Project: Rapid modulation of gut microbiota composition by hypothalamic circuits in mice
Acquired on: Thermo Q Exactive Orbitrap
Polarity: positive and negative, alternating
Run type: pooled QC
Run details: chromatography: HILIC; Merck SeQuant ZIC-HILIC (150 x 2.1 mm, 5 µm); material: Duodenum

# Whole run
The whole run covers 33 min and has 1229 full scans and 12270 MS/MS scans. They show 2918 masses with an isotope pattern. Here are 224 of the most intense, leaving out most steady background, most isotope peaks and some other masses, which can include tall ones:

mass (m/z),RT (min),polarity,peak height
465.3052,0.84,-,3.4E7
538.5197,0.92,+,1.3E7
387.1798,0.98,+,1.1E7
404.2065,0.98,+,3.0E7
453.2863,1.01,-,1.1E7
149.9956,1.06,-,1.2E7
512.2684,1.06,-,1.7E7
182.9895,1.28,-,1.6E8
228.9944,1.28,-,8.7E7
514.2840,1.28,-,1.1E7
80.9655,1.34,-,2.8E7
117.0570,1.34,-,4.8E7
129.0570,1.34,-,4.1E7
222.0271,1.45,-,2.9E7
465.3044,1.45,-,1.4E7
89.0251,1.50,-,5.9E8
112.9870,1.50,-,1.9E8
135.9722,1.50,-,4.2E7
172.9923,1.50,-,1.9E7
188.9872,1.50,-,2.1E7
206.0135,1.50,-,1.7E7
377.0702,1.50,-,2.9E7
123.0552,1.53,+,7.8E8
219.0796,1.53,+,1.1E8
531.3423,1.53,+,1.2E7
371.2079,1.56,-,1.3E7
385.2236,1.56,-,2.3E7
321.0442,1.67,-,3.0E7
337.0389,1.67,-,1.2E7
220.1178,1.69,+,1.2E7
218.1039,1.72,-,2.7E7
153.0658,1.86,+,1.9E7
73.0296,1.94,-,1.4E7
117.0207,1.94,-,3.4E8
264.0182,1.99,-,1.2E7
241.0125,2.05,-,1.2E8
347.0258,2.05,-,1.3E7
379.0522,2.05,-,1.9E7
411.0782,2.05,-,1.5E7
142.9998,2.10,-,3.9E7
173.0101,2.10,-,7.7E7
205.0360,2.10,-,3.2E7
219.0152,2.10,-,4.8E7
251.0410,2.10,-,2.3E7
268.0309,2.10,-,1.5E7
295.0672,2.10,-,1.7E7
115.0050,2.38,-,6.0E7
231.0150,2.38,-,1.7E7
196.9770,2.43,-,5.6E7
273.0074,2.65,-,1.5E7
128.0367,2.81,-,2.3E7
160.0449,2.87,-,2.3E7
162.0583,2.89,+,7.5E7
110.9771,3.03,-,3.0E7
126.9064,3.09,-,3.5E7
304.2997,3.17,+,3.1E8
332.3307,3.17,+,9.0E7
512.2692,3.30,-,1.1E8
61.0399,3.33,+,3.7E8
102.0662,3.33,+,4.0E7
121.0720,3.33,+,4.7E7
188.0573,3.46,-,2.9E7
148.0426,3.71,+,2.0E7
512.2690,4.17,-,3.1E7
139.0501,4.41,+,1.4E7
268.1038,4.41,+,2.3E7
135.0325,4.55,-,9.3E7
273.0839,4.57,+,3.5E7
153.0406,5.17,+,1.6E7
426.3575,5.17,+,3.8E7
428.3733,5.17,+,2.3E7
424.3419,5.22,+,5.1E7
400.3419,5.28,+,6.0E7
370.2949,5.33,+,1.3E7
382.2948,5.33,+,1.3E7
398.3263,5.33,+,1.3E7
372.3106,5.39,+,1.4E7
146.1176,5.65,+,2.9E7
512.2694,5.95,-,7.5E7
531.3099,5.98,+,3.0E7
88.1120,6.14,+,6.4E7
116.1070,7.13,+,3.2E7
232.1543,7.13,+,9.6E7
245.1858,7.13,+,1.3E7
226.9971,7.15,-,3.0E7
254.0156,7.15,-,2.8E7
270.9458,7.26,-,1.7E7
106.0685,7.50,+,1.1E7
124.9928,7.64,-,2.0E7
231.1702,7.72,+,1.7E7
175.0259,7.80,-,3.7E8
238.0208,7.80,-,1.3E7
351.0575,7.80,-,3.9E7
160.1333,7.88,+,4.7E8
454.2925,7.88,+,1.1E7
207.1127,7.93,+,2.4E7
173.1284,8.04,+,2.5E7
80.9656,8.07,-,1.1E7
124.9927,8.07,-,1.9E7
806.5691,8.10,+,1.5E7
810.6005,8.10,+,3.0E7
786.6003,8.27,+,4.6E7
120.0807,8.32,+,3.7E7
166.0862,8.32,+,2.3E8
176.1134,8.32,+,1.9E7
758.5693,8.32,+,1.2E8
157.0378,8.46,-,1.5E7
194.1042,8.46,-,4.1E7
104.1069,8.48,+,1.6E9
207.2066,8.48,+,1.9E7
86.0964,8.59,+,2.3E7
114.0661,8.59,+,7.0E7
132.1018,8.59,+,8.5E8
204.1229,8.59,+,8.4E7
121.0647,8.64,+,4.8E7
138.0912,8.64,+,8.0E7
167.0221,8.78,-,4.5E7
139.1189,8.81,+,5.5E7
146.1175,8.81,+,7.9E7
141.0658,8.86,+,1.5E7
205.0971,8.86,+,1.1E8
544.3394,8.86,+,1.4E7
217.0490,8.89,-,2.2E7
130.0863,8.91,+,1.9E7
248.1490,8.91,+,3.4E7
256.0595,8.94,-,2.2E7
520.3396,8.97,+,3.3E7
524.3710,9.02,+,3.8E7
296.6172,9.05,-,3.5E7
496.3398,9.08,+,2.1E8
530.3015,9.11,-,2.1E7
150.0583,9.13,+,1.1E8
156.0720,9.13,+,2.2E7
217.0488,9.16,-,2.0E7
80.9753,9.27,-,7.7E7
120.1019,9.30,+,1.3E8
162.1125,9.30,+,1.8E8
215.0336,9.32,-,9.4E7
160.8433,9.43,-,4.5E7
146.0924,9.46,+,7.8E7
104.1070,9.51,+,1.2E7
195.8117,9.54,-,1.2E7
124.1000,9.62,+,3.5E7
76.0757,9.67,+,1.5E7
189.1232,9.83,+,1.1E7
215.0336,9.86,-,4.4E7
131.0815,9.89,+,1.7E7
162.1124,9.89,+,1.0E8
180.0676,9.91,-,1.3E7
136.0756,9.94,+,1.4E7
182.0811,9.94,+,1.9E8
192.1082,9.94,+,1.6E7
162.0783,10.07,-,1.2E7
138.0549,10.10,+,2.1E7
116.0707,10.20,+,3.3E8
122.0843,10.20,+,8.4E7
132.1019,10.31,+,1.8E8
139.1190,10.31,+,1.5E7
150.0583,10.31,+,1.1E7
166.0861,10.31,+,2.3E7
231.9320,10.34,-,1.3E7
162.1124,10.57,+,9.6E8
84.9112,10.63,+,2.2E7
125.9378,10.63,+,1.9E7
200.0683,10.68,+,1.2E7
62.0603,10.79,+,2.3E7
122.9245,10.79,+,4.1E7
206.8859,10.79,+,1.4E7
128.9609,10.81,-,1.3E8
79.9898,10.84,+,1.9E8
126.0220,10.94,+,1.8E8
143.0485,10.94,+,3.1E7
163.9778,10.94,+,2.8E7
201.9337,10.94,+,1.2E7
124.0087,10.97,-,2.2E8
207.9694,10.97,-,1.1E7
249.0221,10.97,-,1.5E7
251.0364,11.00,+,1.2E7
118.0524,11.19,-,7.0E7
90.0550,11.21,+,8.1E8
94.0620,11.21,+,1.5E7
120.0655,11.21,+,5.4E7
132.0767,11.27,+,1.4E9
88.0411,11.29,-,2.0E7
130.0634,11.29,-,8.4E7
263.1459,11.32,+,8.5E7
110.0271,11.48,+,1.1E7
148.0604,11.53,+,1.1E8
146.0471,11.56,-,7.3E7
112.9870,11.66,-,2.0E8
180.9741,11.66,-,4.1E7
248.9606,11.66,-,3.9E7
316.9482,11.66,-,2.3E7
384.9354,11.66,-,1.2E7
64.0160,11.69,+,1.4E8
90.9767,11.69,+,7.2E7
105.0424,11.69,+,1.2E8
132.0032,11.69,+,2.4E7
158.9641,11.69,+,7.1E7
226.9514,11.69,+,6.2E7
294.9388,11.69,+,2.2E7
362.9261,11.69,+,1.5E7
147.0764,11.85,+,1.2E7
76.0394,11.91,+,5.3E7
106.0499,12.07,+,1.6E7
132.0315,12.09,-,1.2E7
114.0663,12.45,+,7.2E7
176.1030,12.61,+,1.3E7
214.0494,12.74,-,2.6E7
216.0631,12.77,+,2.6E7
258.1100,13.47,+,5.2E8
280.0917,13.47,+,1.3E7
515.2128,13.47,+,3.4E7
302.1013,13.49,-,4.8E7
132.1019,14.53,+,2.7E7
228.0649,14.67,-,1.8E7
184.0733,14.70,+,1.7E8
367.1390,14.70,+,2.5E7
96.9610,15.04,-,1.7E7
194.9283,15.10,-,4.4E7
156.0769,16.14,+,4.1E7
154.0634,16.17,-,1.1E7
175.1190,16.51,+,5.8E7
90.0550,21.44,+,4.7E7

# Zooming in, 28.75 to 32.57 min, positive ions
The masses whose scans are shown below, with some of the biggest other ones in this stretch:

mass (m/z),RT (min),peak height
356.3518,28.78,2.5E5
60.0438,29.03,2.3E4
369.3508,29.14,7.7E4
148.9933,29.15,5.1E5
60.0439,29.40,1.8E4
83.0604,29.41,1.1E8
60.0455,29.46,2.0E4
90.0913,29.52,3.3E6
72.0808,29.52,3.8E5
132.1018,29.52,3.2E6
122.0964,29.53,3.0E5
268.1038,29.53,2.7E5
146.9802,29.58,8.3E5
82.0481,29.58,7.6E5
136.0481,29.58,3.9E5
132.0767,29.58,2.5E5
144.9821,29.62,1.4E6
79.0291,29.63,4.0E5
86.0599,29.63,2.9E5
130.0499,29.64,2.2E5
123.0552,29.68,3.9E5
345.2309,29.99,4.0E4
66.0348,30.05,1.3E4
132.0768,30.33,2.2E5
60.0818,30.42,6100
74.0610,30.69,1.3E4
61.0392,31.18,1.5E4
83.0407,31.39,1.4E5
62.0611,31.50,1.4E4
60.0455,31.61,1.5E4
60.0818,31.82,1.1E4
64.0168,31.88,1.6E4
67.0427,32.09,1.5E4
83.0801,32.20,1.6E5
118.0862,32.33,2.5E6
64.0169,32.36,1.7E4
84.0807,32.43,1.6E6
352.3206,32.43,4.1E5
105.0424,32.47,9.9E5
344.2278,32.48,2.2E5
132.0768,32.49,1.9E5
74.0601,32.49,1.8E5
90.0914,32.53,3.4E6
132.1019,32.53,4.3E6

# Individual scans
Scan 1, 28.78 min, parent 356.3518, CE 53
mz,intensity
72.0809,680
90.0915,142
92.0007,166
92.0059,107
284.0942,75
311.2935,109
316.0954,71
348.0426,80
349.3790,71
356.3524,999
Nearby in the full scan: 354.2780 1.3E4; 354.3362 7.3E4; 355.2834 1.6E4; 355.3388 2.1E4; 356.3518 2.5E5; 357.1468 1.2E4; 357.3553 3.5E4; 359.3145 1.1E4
Ion formula C22H46NO2+; adduct and structure open. A better scan would help confirm this. (p = 0.97).
Ranked candidates: 2-(dimethylamino)ethyl octadecanoate, CCCCCCCCCCCCCCCCCC(=O)OCCN(C)C as [M+H]+ (22%) | 2-hexadecyl-4,4-dimethylmorpholin-4-ium-2-ol, CCCCCCCCCCCCCCCCC1(O)C[N+](C)(C)CCO1 as [M]+ (4%) | 4-aminobutyl octadecanoate, CCCCCCCCCCCCCCCCCC(=O)OCCCCN as [M+H]+ (3%) | something else (71%)
Peak assignments: 72.0809 C4H10N+ | 90.0915 C4H12NO+ | 356.3524 precursor

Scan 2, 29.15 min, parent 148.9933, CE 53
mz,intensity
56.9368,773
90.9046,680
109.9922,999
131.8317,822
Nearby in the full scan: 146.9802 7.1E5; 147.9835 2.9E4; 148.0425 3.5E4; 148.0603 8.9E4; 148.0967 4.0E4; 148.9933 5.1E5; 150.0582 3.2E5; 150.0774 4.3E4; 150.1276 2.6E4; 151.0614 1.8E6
Reads as inorganic or metal-containing ion. (p = 0.65)

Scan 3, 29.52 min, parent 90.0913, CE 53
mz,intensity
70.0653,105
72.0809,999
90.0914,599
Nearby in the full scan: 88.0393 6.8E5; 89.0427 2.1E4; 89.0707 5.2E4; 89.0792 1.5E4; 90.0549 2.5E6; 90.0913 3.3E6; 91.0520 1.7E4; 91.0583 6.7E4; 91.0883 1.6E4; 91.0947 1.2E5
Likely Dimethylethanolamine, CN(C)CCO (C4H11NO, [M+H]+). (p = 0.77).
Ranked candidates for C4H11NO [M+H]+: Dimethylethanolamine, CN(C)CCO (77%) | something else (23%)
Peak assignments: 72.0809 C4H10N+ (loss of H2O) | 90.0914 precursor

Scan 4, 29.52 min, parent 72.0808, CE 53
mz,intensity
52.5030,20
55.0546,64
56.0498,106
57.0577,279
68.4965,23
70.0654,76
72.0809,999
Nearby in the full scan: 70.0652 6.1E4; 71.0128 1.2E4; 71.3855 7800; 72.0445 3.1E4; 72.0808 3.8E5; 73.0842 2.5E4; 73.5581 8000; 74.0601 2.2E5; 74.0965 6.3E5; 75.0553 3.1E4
Ion formula C4H10N+; adduct and structure open. (p = 1.00).
Peak assignments: 55.0546 C4H7+ (loss of NH3) | 56.0498 C3H6N+ (loss of CH4) | 72.0809 precursor

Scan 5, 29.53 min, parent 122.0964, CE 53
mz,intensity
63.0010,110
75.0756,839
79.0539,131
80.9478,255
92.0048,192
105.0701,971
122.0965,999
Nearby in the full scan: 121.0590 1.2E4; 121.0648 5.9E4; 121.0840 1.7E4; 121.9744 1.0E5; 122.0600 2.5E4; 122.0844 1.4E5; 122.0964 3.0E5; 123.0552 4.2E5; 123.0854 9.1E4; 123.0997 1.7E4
Ion formula C8H12N+; adduct and structure open.

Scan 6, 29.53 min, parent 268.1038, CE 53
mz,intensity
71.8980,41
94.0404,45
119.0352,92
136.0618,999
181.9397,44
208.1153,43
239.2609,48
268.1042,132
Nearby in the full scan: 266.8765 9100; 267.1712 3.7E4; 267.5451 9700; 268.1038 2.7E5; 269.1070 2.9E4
Likely Adenosine, Nc1ncnc2c1ncn2C1OC(CO)C(O)C1O (C10H13N5O4, [M+H]+). (p = 0.83).
Ranked candidates for C10H13N5O4 [M+H]+: Adenosine, Nc1ncnc2c1ncn2C1OC(CO)C(O)C1O (83%) | something else (17%)
Peak assignments: 94.0404 C4H4N3+ (loss of C6H10N2O4) | 119.0352 C5H3N4+ (loss of C5H11NO4) | 136.0618 C5H6N5+ protonated adenine | 268.1042 precursor

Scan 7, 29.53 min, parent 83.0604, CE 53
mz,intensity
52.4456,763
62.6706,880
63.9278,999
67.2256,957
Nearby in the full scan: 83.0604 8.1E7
Ion formula C4H7N2+; adduct and structure open. A better scan would help confirm this. Much of the strong signal is not assigned to this ion.

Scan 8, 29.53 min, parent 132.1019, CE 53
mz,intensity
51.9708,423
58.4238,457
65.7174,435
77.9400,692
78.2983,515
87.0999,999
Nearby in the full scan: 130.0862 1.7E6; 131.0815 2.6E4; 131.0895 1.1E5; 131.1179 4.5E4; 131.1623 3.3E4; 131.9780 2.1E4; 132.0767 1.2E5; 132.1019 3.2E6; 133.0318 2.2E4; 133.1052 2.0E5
Ion formula C6H14NO2+; adduct and structure open. Much of the strong signal is not assigned to this ion.

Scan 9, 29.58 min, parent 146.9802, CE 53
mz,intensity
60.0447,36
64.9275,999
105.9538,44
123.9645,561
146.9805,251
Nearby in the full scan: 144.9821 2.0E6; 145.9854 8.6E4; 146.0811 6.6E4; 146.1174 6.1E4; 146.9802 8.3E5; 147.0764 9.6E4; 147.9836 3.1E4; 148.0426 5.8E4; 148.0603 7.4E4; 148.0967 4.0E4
Reads as inorganic or metal-containing ion. (p = 0.80)

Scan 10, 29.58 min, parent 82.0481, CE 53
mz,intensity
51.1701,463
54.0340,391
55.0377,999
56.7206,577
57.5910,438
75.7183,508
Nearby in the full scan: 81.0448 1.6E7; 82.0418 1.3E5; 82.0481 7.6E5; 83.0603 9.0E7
Ion formula C4H5N2+; adduct and structure open. The selected precursor is its M+1 isotope peak.

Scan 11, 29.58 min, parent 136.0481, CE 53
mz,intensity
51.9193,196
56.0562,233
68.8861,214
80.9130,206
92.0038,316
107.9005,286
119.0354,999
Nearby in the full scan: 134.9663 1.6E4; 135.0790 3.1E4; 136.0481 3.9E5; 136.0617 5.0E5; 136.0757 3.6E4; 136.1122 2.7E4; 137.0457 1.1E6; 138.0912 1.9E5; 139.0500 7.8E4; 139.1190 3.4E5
Ion formula C4H7N3NaO+; adduct and structure open. This ion alone may not settle the call. The spectrum may be mixed.

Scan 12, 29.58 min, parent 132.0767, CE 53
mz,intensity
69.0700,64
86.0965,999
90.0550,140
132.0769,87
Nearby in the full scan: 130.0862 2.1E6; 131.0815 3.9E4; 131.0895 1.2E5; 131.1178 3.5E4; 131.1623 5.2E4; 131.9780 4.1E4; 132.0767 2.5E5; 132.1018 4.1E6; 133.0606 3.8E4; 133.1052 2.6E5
Ion formula C4H10N3O2+; adduct and structure open. This ion alone may not settle the call. Much of the strong signal is not assigned to this ion. The spectrum may be mixed.

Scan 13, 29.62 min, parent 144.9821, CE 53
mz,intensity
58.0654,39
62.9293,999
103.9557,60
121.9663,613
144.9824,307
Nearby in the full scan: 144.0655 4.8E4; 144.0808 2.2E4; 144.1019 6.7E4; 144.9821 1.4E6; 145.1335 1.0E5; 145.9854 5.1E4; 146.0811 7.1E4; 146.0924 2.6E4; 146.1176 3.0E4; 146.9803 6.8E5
Reads as inorganic or metal-containing ion. (p = 0.80)

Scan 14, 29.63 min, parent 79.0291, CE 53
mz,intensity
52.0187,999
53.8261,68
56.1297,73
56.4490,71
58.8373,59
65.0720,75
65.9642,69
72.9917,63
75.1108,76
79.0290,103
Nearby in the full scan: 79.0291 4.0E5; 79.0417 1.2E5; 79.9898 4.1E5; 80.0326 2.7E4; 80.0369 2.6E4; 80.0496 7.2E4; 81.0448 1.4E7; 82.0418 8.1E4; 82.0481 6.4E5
Ion formula C4H3N2+; adduct and structure open. (p = 0.96).
Peak assignments: 52.0187 C3H2N+ (loss of HCN) | 79.0290 precursor

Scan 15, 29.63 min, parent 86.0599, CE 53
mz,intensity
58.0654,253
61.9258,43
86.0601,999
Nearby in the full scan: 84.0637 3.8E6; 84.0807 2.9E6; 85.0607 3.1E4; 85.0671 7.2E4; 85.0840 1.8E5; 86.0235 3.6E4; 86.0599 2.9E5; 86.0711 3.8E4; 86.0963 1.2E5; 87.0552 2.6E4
Ion formula C4H8NO+; adduct and structure open. A better scan would help confirm this. (p = 0.97).
Peak assignments: 58.0654 C3H8N+ (loss of CO) | 86.0601 precursor

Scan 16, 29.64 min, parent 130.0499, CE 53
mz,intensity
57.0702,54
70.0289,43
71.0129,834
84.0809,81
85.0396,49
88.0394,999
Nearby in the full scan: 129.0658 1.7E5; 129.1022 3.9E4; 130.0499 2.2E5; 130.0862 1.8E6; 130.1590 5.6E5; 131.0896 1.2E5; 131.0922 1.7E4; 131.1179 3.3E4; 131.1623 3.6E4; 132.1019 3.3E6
Likely formula C5H7NO3 ([M+H]+, ion C5H8NO3+). (p = 0.88) The spectrum may be mixed.
Peak assignments: 70.0289 C3H4NO+ (loss of C2H4O2) | 71.0129 C3H3O2+ (loss of C2H5NO) | 88.0394 C3H6NO2+ (loss of C2H2O)

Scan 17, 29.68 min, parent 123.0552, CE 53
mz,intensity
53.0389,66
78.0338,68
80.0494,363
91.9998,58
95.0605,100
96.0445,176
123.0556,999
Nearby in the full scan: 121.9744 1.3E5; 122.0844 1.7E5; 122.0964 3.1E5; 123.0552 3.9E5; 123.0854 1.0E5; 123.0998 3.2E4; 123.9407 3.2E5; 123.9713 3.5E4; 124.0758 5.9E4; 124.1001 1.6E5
Likely Nicotinamide, NC(=O)c1cccnc1 (C6H6N2O, [M+H]+). (p = 0.89). Likely class: Pyridines and derivatives.
Ranked candidates for C6H6N2O [M+H]+: Nicotinamide, NC(=O)c1cccnc1 (89%) | Isonicotinamide, NC(=O)c1ccncc1 (4%) | something else (7%)
Peak assignments: 53.0389 C4H5+ (loss of C2H2N2O) | 78.0338 C5H4N+ (loss of CH3NO) | 80.0494 C5H6N+ (loss of HNCO) | 95.0605 C5H7N2+ (loss of CO) | 96.0445 C5H6NO+ (loss of HCN) | 123.0556 precursor

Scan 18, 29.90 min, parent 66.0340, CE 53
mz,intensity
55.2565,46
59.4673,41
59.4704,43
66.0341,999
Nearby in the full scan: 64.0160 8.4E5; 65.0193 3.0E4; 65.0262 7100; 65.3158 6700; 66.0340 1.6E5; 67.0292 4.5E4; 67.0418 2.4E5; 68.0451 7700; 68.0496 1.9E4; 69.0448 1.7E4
Ion formula probably C4H4N+. This ion alone may not settle the call.

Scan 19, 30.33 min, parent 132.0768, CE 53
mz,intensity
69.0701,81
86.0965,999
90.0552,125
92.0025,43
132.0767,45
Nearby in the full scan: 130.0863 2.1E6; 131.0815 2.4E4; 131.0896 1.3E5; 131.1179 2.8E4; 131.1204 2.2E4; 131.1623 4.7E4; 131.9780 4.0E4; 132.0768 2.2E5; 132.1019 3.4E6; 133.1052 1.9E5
Ion formula C4H10N3O2+; adduct and structure open. Much of the strong signal is not assigned to this ion. The spectrum may be mixed.

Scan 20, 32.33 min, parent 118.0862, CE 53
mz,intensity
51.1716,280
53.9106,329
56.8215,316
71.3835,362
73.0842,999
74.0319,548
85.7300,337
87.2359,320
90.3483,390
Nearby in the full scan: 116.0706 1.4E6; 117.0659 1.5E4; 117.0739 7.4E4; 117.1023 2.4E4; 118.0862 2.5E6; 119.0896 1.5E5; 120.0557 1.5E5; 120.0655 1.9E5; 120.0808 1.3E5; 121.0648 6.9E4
Ion formula probably C5H12NO2+. A better scan would help confirm this. Much of the strong signal is not assigned to this ion.

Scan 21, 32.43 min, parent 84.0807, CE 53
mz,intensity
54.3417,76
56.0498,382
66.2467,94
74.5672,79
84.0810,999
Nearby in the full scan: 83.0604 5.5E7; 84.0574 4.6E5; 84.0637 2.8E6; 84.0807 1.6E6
Ion formula C5H10N+; adduct and structure open. A better scan would help confirm this. (p = 0.98) The spectrum may be mixed.
Ranked candidates for C5H9N [M+H]+: Pentanenitrile, CCCCC#N (11%) | 2-Methylbutyronitrile, CCC(C)C#N (5%) | something else (84%)
Peak assignments: 56.0498 C3H6N+ (loss of C2H4) | 84.0810 precursor

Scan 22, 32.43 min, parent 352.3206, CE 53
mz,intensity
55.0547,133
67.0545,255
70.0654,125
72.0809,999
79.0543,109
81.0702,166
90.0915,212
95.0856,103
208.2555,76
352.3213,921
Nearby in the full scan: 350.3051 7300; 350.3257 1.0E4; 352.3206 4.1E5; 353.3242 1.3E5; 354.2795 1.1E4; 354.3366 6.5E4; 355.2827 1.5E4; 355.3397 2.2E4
[M+H]+ of C22H41NO2; a weak lead is 2-(dimethylamino)ethyl (9Z,12Z)-octadeca-9,12-dienoate, CCCCCC=CCC=CCCCCCCCC(=O)OCCN(C)C or something close to it. (p = 0.54).
Peak assignments: 55.0547 C4H7+ | 67.0545 C5H7+ | 70.0654 C4H8N+ | 72.0809 C4H10N+ | 79.0543 C6H7+ | 81.0702 C6H9+ | 90.0915 C4H12NO+ | 95.0856 C7H11+ | 352.3213 precursor

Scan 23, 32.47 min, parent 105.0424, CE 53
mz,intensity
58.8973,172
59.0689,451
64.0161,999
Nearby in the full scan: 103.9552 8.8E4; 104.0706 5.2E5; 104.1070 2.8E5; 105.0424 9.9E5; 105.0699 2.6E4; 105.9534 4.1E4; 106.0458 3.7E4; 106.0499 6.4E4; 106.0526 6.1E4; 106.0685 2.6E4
Ion formula probably C4H6N2Na+. A better scan would help confirm this. (p = 0.90).
Peak assignments: 64.0161 C2H3NNa+ (loss of C2H3N)

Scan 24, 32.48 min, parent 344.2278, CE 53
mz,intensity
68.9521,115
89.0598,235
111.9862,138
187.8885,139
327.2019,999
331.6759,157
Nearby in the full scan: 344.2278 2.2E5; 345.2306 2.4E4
Ion formula probably C14H34NO8+. (p = 0.71).
Ranked candidates for C14H30O8 [M+NH4]+: heptaethylene glycol, OCCOCCOCCOCCOCCOCCOCCO (47%) | something else (53%)
Peak assignments: 89.0598 C4H9O2+ | 327.2019 C14H31O8+ (loss of NH3)

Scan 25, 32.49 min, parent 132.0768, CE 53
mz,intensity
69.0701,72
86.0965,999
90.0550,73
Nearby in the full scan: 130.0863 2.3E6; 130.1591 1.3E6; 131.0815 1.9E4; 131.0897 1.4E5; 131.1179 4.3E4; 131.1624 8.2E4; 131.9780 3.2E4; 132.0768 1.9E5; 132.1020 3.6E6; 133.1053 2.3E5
Ion formula C4H10N3O2+; adduct and structure open. Much of the strong signal is not assigned to this ion. The spectrum may be mixed.

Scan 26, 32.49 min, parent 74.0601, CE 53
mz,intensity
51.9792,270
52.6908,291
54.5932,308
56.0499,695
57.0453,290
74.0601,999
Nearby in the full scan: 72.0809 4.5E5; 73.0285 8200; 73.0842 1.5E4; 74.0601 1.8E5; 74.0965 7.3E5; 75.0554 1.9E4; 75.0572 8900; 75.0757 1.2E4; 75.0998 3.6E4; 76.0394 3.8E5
Likely formula C3H7NO ([M+H]+, ion C3H8NO+). The spectrum may be mixed.

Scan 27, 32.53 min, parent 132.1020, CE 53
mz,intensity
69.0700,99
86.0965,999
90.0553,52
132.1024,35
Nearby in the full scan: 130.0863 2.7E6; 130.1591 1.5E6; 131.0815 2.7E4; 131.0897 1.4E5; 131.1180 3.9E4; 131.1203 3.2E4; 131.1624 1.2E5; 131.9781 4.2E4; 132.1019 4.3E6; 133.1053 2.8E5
[M+H]+ of C6H13NO2; a weak lead is Leucine, CC(C)CC(N)C(=O)O or something close to it. (p = 0.54).
Peak assignments: 69.0700 C5H9+ (loss of CH5NO2) | 86.0965 C5H12N+ (loss of CH2O2) | 90.0553 C3H8NO2+ (loss of C3H6) | 132.1024 precursor

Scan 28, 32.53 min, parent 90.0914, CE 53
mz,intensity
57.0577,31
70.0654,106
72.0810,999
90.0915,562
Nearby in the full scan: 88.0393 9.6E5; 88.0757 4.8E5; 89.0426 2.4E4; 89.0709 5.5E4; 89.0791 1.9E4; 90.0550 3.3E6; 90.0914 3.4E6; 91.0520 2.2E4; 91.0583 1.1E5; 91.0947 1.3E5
Likely Dimethylethanolamine, CN(C)CCO (C4H11NO, [M+H]+). (p = 0.77). Likely class: Organonitrogen compounds.
Ranked candidates for C4H11NO [M+H]+: Dimethylethanolamine, CN(C)CCO (77%) | something else (23%)
Peak assignments: 72.0810 C4H10N+ (loss of H2O) | 90.0915 precursor

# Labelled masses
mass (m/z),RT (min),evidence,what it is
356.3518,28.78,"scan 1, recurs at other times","probably C22H46NO2+ (perhaps background, or a peak's tail)"
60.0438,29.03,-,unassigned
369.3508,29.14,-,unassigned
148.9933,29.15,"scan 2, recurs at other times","probably an inorganic or metal-containing ion (perhaps background, or a peak's tail)"
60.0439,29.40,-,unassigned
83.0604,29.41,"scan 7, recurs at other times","probably C4H7N2+ (the spectrum may be mixed) (perhaps background, or a peak's tail)"
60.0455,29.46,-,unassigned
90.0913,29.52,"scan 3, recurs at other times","likely Dimethylethanolamine, C4H11NO [M+H]+ (perhaps background, or a peak's tail)"
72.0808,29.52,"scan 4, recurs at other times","C4H10N+ (perhaps background, or a peak's tail)"
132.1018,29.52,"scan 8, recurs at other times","probably C6H14NO2+ (the spectrum may be mixed) (perhaps background, or a peak's tail)"
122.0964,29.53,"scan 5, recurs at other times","probably C8H12N+ (perhaps background, or a peak's tail)"
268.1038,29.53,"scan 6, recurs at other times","likely Adenosine, C10H13N5O4 [M+H]+ (perhaps background, or a peak's tail)"
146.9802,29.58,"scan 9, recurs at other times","probably an inorganic or metal-containing ion (perhaps background, or a peak's tail)"
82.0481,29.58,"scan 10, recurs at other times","perhaps an isotope peak of C4H5N2+ (perhaps background, or a peak's tail)"
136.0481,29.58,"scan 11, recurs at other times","probably C4H7N3NaO+ (the spectrum may be mixed) (perhaps background, or a peak's tail)"
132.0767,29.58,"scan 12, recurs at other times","probably C4H10N3O2+ (the spectrum may be mixed) (perhaps background, or a peak's tail)"
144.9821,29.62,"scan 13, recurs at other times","probably an inorganic or metal-containing ion (perhaps background, or a peak's tail)"
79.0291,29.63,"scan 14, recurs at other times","C4H3N2+ (perhaps background, or a peak's tail)"
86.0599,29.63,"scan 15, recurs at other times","probably C4H8NO+ (perhaps background, or a peak's tail)"
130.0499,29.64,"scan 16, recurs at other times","probably C5H7NO3 [M+H]+ (the spectrum may be mixed) (perhaps background, or a peak's tail)"
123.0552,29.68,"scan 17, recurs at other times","likely Nicotinamide, C6H6N2O [M+H]+ (perhaps background, or a peak's tail)"
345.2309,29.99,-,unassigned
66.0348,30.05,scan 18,tentatively C4H4N+
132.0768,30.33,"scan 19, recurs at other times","probably C4H10N3O2+ (the spectrum may be mixed) (perhaps background, or a peak's tail)"
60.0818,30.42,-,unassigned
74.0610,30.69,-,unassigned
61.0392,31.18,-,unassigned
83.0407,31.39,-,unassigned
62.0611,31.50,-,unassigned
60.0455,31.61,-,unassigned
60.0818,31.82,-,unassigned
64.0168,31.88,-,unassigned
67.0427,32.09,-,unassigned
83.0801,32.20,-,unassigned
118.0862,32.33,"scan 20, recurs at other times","tentatively C5H12NO2+ (the spectrum may be mixed) (perhaps background, or a peak's tail)"
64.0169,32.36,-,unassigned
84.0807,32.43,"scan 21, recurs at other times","probably C5H10N+ (the spectrum may be mixed) (perhaps background, or a peak's tail)"
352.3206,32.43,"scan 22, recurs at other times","tentatively 2-(dimethylamino)ethyl (9Z,12Z)-octadeca-9,12-dienoate or an isomer, C22H41NO2 [M+H]+ (perhaps background, or a peak's tail)"
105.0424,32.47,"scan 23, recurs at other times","tentatively C4H6N2Na+ (perhaps background, or a peak's tail)"
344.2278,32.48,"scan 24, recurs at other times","tentatively C14H34NO8+ (perhaps background, or a peak's tail)"
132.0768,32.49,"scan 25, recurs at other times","probably C4H10N3O2+ (the spectrum may be mixed) (perhaps background, or a peak's tail)"
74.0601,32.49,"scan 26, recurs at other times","probably C3H7NO [M+H]+ (the spectrum may be mixed) (perhaps background, or a peak's tail)"
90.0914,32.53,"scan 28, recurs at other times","likely Dimethylethanolamine, C4H11NO [M+H]+ (perhaps background, or a peak's tail)"
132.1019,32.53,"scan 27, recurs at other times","tentatively Leucine or an isomer, C6H13NO2 [M+H]+ (perhaps background, or a peak's tail)"